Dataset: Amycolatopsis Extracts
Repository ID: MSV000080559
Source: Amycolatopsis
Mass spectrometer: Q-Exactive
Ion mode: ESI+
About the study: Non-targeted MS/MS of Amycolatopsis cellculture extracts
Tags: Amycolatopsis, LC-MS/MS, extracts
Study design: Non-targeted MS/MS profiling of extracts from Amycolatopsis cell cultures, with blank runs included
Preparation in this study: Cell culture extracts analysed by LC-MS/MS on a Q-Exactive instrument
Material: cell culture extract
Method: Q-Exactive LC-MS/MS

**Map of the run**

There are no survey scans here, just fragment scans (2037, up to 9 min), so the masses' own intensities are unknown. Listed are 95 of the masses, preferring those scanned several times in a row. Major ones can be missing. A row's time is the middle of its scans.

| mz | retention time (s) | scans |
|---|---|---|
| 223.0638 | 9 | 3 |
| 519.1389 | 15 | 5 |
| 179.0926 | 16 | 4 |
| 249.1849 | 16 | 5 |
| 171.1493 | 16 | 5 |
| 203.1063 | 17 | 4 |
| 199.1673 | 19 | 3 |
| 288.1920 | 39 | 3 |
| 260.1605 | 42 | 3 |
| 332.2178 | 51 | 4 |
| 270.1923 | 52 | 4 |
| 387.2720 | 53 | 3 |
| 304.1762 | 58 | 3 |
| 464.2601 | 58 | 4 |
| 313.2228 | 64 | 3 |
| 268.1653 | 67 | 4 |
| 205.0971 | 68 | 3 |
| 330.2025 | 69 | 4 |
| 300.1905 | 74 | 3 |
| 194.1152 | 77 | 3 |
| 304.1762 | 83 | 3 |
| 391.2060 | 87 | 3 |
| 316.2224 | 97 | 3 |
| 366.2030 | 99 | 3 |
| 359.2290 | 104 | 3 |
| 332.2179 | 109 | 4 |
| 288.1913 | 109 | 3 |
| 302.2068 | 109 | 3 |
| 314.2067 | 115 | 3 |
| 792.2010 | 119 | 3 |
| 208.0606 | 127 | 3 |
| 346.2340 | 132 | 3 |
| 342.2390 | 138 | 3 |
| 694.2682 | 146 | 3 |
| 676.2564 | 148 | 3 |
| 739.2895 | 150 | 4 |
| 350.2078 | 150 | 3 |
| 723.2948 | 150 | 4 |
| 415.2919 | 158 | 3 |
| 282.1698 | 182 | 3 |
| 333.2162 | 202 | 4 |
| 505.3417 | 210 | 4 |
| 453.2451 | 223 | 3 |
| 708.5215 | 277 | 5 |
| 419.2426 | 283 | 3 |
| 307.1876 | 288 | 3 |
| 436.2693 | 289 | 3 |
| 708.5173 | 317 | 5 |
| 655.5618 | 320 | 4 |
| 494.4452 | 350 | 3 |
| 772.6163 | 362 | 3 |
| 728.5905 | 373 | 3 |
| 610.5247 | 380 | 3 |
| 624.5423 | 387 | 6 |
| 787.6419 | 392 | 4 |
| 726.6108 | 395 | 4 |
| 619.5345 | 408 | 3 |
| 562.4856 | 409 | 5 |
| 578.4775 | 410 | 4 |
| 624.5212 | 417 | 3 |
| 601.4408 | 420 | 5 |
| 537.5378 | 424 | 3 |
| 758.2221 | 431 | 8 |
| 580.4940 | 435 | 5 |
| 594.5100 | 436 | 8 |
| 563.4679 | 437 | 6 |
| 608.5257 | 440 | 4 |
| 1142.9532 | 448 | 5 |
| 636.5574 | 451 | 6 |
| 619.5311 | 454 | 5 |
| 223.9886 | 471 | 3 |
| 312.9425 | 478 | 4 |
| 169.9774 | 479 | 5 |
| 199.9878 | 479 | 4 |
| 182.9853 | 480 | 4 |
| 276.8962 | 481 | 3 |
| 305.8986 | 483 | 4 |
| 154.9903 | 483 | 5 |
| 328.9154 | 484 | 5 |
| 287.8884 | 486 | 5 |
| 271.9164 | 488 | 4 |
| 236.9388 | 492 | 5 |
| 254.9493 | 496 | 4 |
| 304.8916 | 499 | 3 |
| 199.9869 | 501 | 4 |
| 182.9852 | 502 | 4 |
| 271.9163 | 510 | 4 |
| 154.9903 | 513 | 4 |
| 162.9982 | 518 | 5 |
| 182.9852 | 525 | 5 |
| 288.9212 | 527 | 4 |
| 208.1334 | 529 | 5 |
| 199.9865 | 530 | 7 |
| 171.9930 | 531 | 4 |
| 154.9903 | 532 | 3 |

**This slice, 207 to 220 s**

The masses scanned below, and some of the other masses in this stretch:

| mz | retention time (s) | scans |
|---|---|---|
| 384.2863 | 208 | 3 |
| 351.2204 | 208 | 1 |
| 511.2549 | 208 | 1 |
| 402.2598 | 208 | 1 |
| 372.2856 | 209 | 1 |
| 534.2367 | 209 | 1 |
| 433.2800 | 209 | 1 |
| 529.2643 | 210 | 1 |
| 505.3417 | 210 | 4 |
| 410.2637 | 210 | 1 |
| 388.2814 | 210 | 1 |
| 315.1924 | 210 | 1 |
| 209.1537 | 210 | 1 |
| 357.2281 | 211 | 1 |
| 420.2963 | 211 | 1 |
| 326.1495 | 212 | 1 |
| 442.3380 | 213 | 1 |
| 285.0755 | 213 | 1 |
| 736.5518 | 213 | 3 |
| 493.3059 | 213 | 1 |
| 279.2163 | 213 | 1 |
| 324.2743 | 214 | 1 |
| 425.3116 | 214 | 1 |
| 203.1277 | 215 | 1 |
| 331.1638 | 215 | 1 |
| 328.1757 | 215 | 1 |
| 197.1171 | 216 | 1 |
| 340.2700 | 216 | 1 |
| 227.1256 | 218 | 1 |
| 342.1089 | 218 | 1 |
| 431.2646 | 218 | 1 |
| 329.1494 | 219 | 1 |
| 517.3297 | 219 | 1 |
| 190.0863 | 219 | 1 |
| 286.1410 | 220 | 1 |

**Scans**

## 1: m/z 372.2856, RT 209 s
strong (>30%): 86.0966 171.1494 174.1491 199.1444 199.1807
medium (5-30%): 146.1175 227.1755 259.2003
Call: C19H38N3O4+; most likely C19H37N3O4 as [M+H]+. No structure assigned. Likely class: Polypeptides.
Peak assignments: m/z 86.0966 C5H12N+; m/z 146.1175 C7H16NO2+; m/z 171.1494 C9H19N2O+; m/z 174.1491 C9H20NO2+; m/z 199.1444 C10H19N2O2+; m/z 199.1807 C11H23N2O+; m/z 227.1755 C12H23N2O2+

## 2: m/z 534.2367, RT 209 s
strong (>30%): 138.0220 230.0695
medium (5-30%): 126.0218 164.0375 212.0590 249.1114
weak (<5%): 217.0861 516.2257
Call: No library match. Tentative formulas, best first: C24H40NO10S+ 0.69. If C24H40NO10S+: fragments: 516.2257 C24H38NO9S+, 249.1114 C14H17O4+, 230.0695 C6H16NO6S+, 217.0861 C13H13O3+, 212.0590 C6H14NO5S+, 164.0375 C5H10NO3S+, 138.0220 C3H8NO3S+, 126.0218 C2H8NO3S+.

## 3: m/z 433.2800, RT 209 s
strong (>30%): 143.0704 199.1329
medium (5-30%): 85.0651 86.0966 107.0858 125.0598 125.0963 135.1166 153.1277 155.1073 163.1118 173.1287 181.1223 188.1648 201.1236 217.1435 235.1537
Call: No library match. No confident formula. By mass alone: 173.1287 C8H17N2O2+, 163.1118 C11H15O+, 155.1073 C9H15O2+, 153.1277 C10H17O+, 143.0704 C7H11O3+, 135.1166 C10H15+, 125.0963 C8H13O+, 125.0598 C7H9O2+, 107.0858 C8H11+, 86.0966 C5H12N+, 85.0651 C5H9O+.

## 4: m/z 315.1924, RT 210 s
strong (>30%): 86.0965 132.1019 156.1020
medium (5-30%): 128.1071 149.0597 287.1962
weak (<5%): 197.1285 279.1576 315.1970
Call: C15H27N2O5+; most likely C15H26N2O5 as [M+H]+. No structure assigned. Likely class: Carboxylic acids and derivatives.
Peak assignments: m/z 86.0965 C5H12N+; m/z 128.1071 C7H14NO+; m/z 132.1019 C6H14NO2+; m/z 149.0597 C9H9O2+; m/z 156.1020 C8H14NO2+; m/z 197.1285 C10H17N2O2+; m/z 287.1962 C14H27N2O4+ (loss of CO)

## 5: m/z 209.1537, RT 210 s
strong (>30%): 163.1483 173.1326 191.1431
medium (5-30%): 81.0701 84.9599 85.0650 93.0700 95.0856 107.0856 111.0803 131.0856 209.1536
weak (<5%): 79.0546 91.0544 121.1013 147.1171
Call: The ion is C13H21O2+.
Peak assignments: m/z 79.0546 C6H7+; m/z 81.0701 C6H9+; m/z 85.0650 C5H9O+; m/z 91.0544 C7H7+; m/z 93.0700 C7H9+; m/z 95.0856 C7H11+; m/z 107.0856 C8H11+; m/z 111.0803 C7H11O+ (loss of C6H10O); m/z 121.1013 C9H13+ (loss of C4H8O2); m/z 131.0856 C10H11+; m/z 147.1171 C11H15+ (loss of C2H6O2); m/z 163.1483 C12H19+ (loss of CH2O2); m/z 173.1326 C13H17+ (loss of 2 H2O); m/z 191.1431 C13H19O+ (loss of H2O); m/z 209.1536 C13H21O2+ (precursor)

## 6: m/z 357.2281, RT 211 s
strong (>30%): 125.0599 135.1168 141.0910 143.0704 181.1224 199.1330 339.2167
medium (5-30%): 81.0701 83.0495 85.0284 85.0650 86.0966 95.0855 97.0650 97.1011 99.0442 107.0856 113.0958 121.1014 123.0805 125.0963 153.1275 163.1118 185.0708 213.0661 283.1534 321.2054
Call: The ion is C19H33O6+.
Peak assignments: m/z 81.0701 C6H9+; m/z 83.0495 C5H7O+; m/z 85.0284 C4H5O2+; m/z 85.0650 C5H9O+; m/z 95.0855 C7H11+; m/z 97.0650 C6H9O+; m/z 97.1011 C7H13+; m/z 99.0442 C5H7O2+; m/z 107.0856 C8H11+; m/z 113.0958 C7H13O+; m/z 121.1014 C9H13+; m/z 123.0805 C8H11O+; m/z 125.0599 C7H9O2+; m/z 125.0963 C8H13O+; m/z 135.1168 C10H15+; m/z 141.0910 C8H13O2+; m/z 143.0704 C7H11O3+; m/z 153.1275 C10H17O+; m/z 163.1118 C11H15O+; m/z 181.1224 C11H17O2+; m/z 199.1330 C11H19O3+; m/z 283.1534 C15H23O5+ (loss of C4H10O); m/z 321.2054 C19H29O4+ (loss of 2 H2O); m/z 339.2167 C19H31O5+ (loss of H2O)

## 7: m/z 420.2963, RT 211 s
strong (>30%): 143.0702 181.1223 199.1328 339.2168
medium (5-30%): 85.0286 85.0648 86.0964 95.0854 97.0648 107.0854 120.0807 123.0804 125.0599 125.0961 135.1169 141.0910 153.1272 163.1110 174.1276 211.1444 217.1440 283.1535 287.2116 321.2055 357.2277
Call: The ion is C21H42NO7+.
Peak assignments: m/z 85.0286 C4H5O2+; m/z 85.0648 C5H9O+; m/z 95.0854 C7H11+; m/z 97.0648 C6H9O+; m/z 107.0854 C8H11+; m/z 123.0804 C8H11O+; m/z 125.0599 C7H9O2+; m/z 125.0961 C8H13O+; m/z 135.1169 C10H15+; m/z 141.0910 C8H13O2+; m/z 143.0702 C7H11O3+; m/z 153.1272 C10H17O+; m/z 163.1110 C11H15O+; m/z 174.1276 C12H16N+; m/z 181.1223 C11H17O2+; m/z 199.1328 C11H19O3+; m/z 217.1440 C11H21O4+; m/z 321.2055 C19H29O4+; m/z 339.2168 C19H31O5+; m/z 357.2277 C19H33O6+

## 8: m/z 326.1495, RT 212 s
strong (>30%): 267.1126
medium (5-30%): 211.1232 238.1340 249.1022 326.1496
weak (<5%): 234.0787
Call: Tentative composition C18H20N3O3+.
Peak assignments: m/z 211.1232 C14H15N2+; m/z 238.1340 C15H16N3+ (loss of C3H4O3); m/z 249.1022 C16H13N2O+ (loss of C2H7NO2); m/z 267.1126 C16H15N2O2+ (loss of C2H5NO); m/z 326.1496 C18H20N3O3+ (precursor)

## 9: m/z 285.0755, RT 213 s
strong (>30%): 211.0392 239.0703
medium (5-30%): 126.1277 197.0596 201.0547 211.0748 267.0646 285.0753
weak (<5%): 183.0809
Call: C16H13O5+; most likely C16H12O5 as [M+H]+. No structure assigned.
Peak assignments: m/z 183.0809 C13H11O+; m/z 197.0596 C13H9O2+ (loss of C3H4O3); m/z 201.0547 C12H9O3+ (loss of C4H4O2); m/z 211.0392 C13H7O3+ (loss of C3H6O2); m/z 211.0748 C14H11O2+ (loss of C2H2O3); m/z 239.0703 C15H11O3+ (loss of CH2O2); m/z 267.0646 C16H11O4+ (loss of H2O); m/z 285.0753 C16H13O5+ (precursor)

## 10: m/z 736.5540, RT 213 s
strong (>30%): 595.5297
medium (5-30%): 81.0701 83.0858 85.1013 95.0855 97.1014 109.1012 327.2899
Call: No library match. No confident formula. By mass alone: 109.1012 C8H13+, 97.1014 C7H13+, 95.0855 C7H11+, 85.1013 C6H13+, 83.0858 C6H11+, 81.0701 C6H9+.

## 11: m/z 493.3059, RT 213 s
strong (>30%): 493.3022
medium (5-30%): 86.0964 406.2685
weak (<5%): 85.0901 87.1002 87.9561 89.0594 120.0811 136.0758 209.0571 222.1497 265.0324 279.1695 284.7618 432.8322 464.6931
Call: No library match. No confident formula. By mass alone: 136.0758 C8H10NO+, 120.0811 C8H10N+, 89.0594 C4H9O2+, 86.0964 C5H12N+.

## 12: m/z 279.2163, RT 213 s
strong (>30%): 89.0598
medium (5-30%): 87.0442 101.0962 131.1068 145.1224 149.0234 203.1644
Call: The ion is C14H31O5+. Likely class: Organooxygen compounds.
Peak assignments: m/z 87.0442 C4H7O2+; m/z 89.0598 C4H9O2+; m/z 101.0962 C6H13O+; m/z 131.1068 C7H15O2+; m/z 145.1224 C8H17O2+; m/z 203.1644 C11H23O3+ (loss of C3H8O2)

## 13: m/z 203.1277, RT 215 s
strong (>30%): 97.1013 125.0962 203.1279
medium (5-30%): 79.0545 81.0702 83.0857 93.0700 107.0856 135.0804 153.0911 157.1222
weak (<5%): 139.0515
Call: Tentatively COC(=O)CCCCCCCC(=O)O (C10H18O4, [M+H]+).
Candidates for C10H18O4 [M+H]+, with the chance of each: COC(=O)CCCCCCCC(=O)O (0.65); Sebacic acid, O=C(O)CCCCCCCCC(=O)O (0.09); other (0.26)
Peak assignments: m/z 79.0545 C6H7+; m/z 81.0702 C6H9+; m/z 83.0857 C6H11+; m/z 93.0700 C7H9+; m/z 97.1013 C7H13+; m/z 107.0856 C8H11+; m/z 125.0962 C8H13O+ (loss of C2H6O3); m/z 135.0804 C9H11O+; m/z 153.0911 C9H13O2+; m/z 157.1222 C9H17O2+ (loss of CH2O2); m/z 203.1279 C10H19O4+ (precursor)

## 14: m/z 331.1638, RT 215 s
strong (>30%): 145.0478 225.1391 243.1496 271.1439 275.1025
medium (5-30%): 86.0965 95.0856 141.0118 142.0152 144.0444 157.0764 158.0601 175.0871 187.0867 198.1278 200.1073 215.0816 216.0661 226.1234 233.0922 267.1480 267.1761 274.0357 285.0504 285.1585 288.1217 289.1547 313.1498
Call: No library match. Tentative formulas, best first: C18H23N2O4+ 0.43. Mass differences fit C2H4O2 to 271.1439. By mass alone: 157.0764 C10H9N2+, 95.0856 C7H11+, 86.0965 C5H12N+.

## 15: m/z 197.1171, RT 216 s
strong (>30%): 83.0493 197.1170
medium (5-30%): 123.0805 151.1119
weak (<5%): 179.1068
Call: The ion is C11H17O3+.
Peak assignments: m/z 83.0493 C5H7O+; m/z 123.0805 C8H11O+ (loss of C3H6O2); m/z 151.1119 C10H15O+ (loss of CH2O2); m/z 179.1068 C11H15O2+ (loss of H2O); m/z 197.1170 C11H17O3+ (precursor)

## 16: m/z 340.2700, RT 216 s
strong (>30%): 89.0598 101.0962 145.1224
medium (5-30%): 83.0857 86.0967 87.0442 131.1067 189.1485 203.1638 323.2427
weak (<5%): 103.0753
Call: [M+NH4]+ of C16H34O6; a weak lead is 2-[2-[4-[2-(2-butoxyethoxy)ethoxy]butoxy]ethoxy]ethanol, CCCCOCCOCCOCCCCOCCOCCO or something close to it. Likely class: Organooxygen compounds.
Peak assignments: m/z 83.0857 C6H11+; m/z 87.0442 C4H7O2+; m/z 89.0598 C4H9O2+; m/z 101.0962 C6H13O+; m/z 103.0753 C5H11O2+; m/z 131.1067 C7H15O2+; m/z 145.1224 C8H17O2+; m/z 323.2427 C16H35O6+ (loss of NH3)

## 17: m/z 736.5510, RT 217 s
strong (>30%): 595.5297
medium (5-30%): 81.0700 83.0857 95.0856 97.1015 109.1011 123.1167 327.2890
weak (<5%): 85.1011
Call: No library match. Tentative formulas, best first: C46H74NO6+ 0.64; C39H79NO9P+ 0.35. If right, neutral C46H70O6, [M+NH4]+. If C46H74NO6+: fragment formulas: 327.2890 C20H39O3+, 123.1167 C9H15+, 109.1011 C8H13+, 97.1015 C7H13+, 95.0856 C7H11+, 85.1011 C6H13+, 83.0857 C6H11+, 81.0700 C6H9+.

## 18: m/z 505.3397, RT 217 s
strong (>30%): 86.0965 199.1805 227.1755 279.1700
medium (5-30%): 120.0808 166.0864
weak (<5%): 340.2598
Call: [M+H]+ of C27H44N4O5; a weak lead is CC(C)CC(N)C(=O)NC(CC(C)C)C(=O)NC(CC(C)C)C(=O)NC(Cc1ccccc1)C(=O)O or something close to it. Likely class: Polypeptides.
Candidates for C27H44N4O5 [M+H]+, with the chance of each: CC(C)CC(N)C(=O)NC(CC(C)C)C(=O)NC(CC(C)C)C(=O)NC(Cc1ccccc1)C(=O)O (0.16); CCC(C)C(N)C(=O)NC(C(=O)NC(C(=O)NC(Cc1ccccc1)C(=O)O)C(C)CC)C(C)CC (0.06); other (0.78)
Peak assignments: m/z 86.0965 C5H12N+; m/z 120.0808 C8H10N+; m/z 166.0864 C9H12NO2+; m/z 199.1805 C11H23N2O+; m/z 227.1755 C12H23N2O2+; m/z 279.1700 C15H23N2O3+; m/z 340.2598 C18H34N3O3+

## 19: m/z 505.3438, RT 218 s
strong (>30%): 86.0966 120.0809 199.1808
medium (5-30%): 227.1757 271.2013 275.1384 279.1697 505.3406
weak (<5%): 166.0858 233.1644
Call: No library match. Tentative formulas, best first: C32H45N2O3+ 0.20. By mass alone: 120.0809 C8H10N+, 86.0966 C5H12N+.

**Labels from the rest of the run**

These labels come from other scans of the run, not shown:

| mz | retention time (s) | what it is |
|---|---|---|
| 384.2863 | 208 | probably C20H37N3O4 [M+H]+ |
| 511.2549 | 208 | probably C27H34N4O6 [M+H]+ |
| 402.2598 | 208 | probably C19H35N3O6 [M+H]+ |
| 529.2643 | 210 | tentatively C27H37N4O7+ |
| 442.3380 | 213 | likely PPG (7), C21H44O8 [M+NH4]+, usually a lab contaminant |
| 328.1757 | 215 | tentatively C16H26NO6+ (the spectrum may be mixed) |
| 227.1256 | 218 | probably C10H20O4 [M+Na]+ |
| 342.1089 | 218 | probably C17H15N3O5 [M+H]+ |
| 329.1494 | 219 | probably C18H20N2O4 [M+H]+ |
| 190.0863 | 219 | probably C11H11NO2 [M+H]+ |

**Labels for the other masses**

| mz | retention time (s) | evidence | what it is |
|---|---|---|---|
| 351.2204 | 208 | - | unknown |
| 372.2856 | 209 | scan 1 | probably C19H37N3O4 [M+H]+ |
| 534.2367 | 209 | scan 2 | unknown |
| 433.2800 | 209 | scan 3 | unknown |
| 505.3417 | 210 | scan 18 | tentatively CC(C)CC(N)C(=O)NC(CC(C)C)C(=O)NC(CC(C)C)C(=O)NC(Cc1ccccc1)C(=O)O or an isomer, C27H44N4O5 [M+H]+ |
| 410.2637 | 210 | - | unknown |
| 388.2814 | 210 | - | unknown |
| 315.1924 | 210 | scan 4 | probably C15H26N2O5 [M+H]+ |
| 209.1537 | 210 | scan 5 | C13H21O2+ |
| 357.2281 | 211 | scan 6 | C19H33O6+ |
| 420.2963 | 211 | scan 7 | C21H42NO7+ |
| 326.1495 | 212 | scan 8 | tentatively C18H20N3O3+ |
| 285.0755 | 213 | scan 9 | probably C16H12O5 [M+H]+ |
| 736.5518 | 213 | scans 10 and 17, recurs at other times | unknown (perhaps background, or a peak's tail) |
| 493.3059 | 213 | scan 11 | unknown |
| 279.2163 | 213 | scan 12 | C14H31O5+ |
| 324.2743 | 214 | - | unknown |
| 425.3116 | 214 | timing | probably [M+H]+ of the molecule that gives 442.3380 (likely PPG (7)), usually a lab contaminant |
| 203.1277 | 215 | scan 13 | tentatively COC(=O)CCCCCCCC(=O)O, C10H18O4 [M+H]+ |
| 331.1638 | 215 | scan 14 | unknown |
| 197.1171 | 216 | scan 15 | C11H17O3+ |
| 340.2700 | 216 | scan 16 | tentatively 2-[2-[4-[2-(2-butoxyethoxy)ethoxy]butoxy]ethoxy]ethanol or an isomer, C16H34O6 [M+NH4]+, usually a lab contaminant |
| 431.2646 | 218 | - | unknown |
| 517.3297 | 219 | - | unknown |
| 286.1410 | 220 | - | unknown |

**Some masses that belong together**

- At 213 s, 2 masses probably come from one molecule, likely PPG (7) (C21H44O8), usually a lab contaminant: 442.3380 [M+NH4]+ and 425.3116 [M+H]+.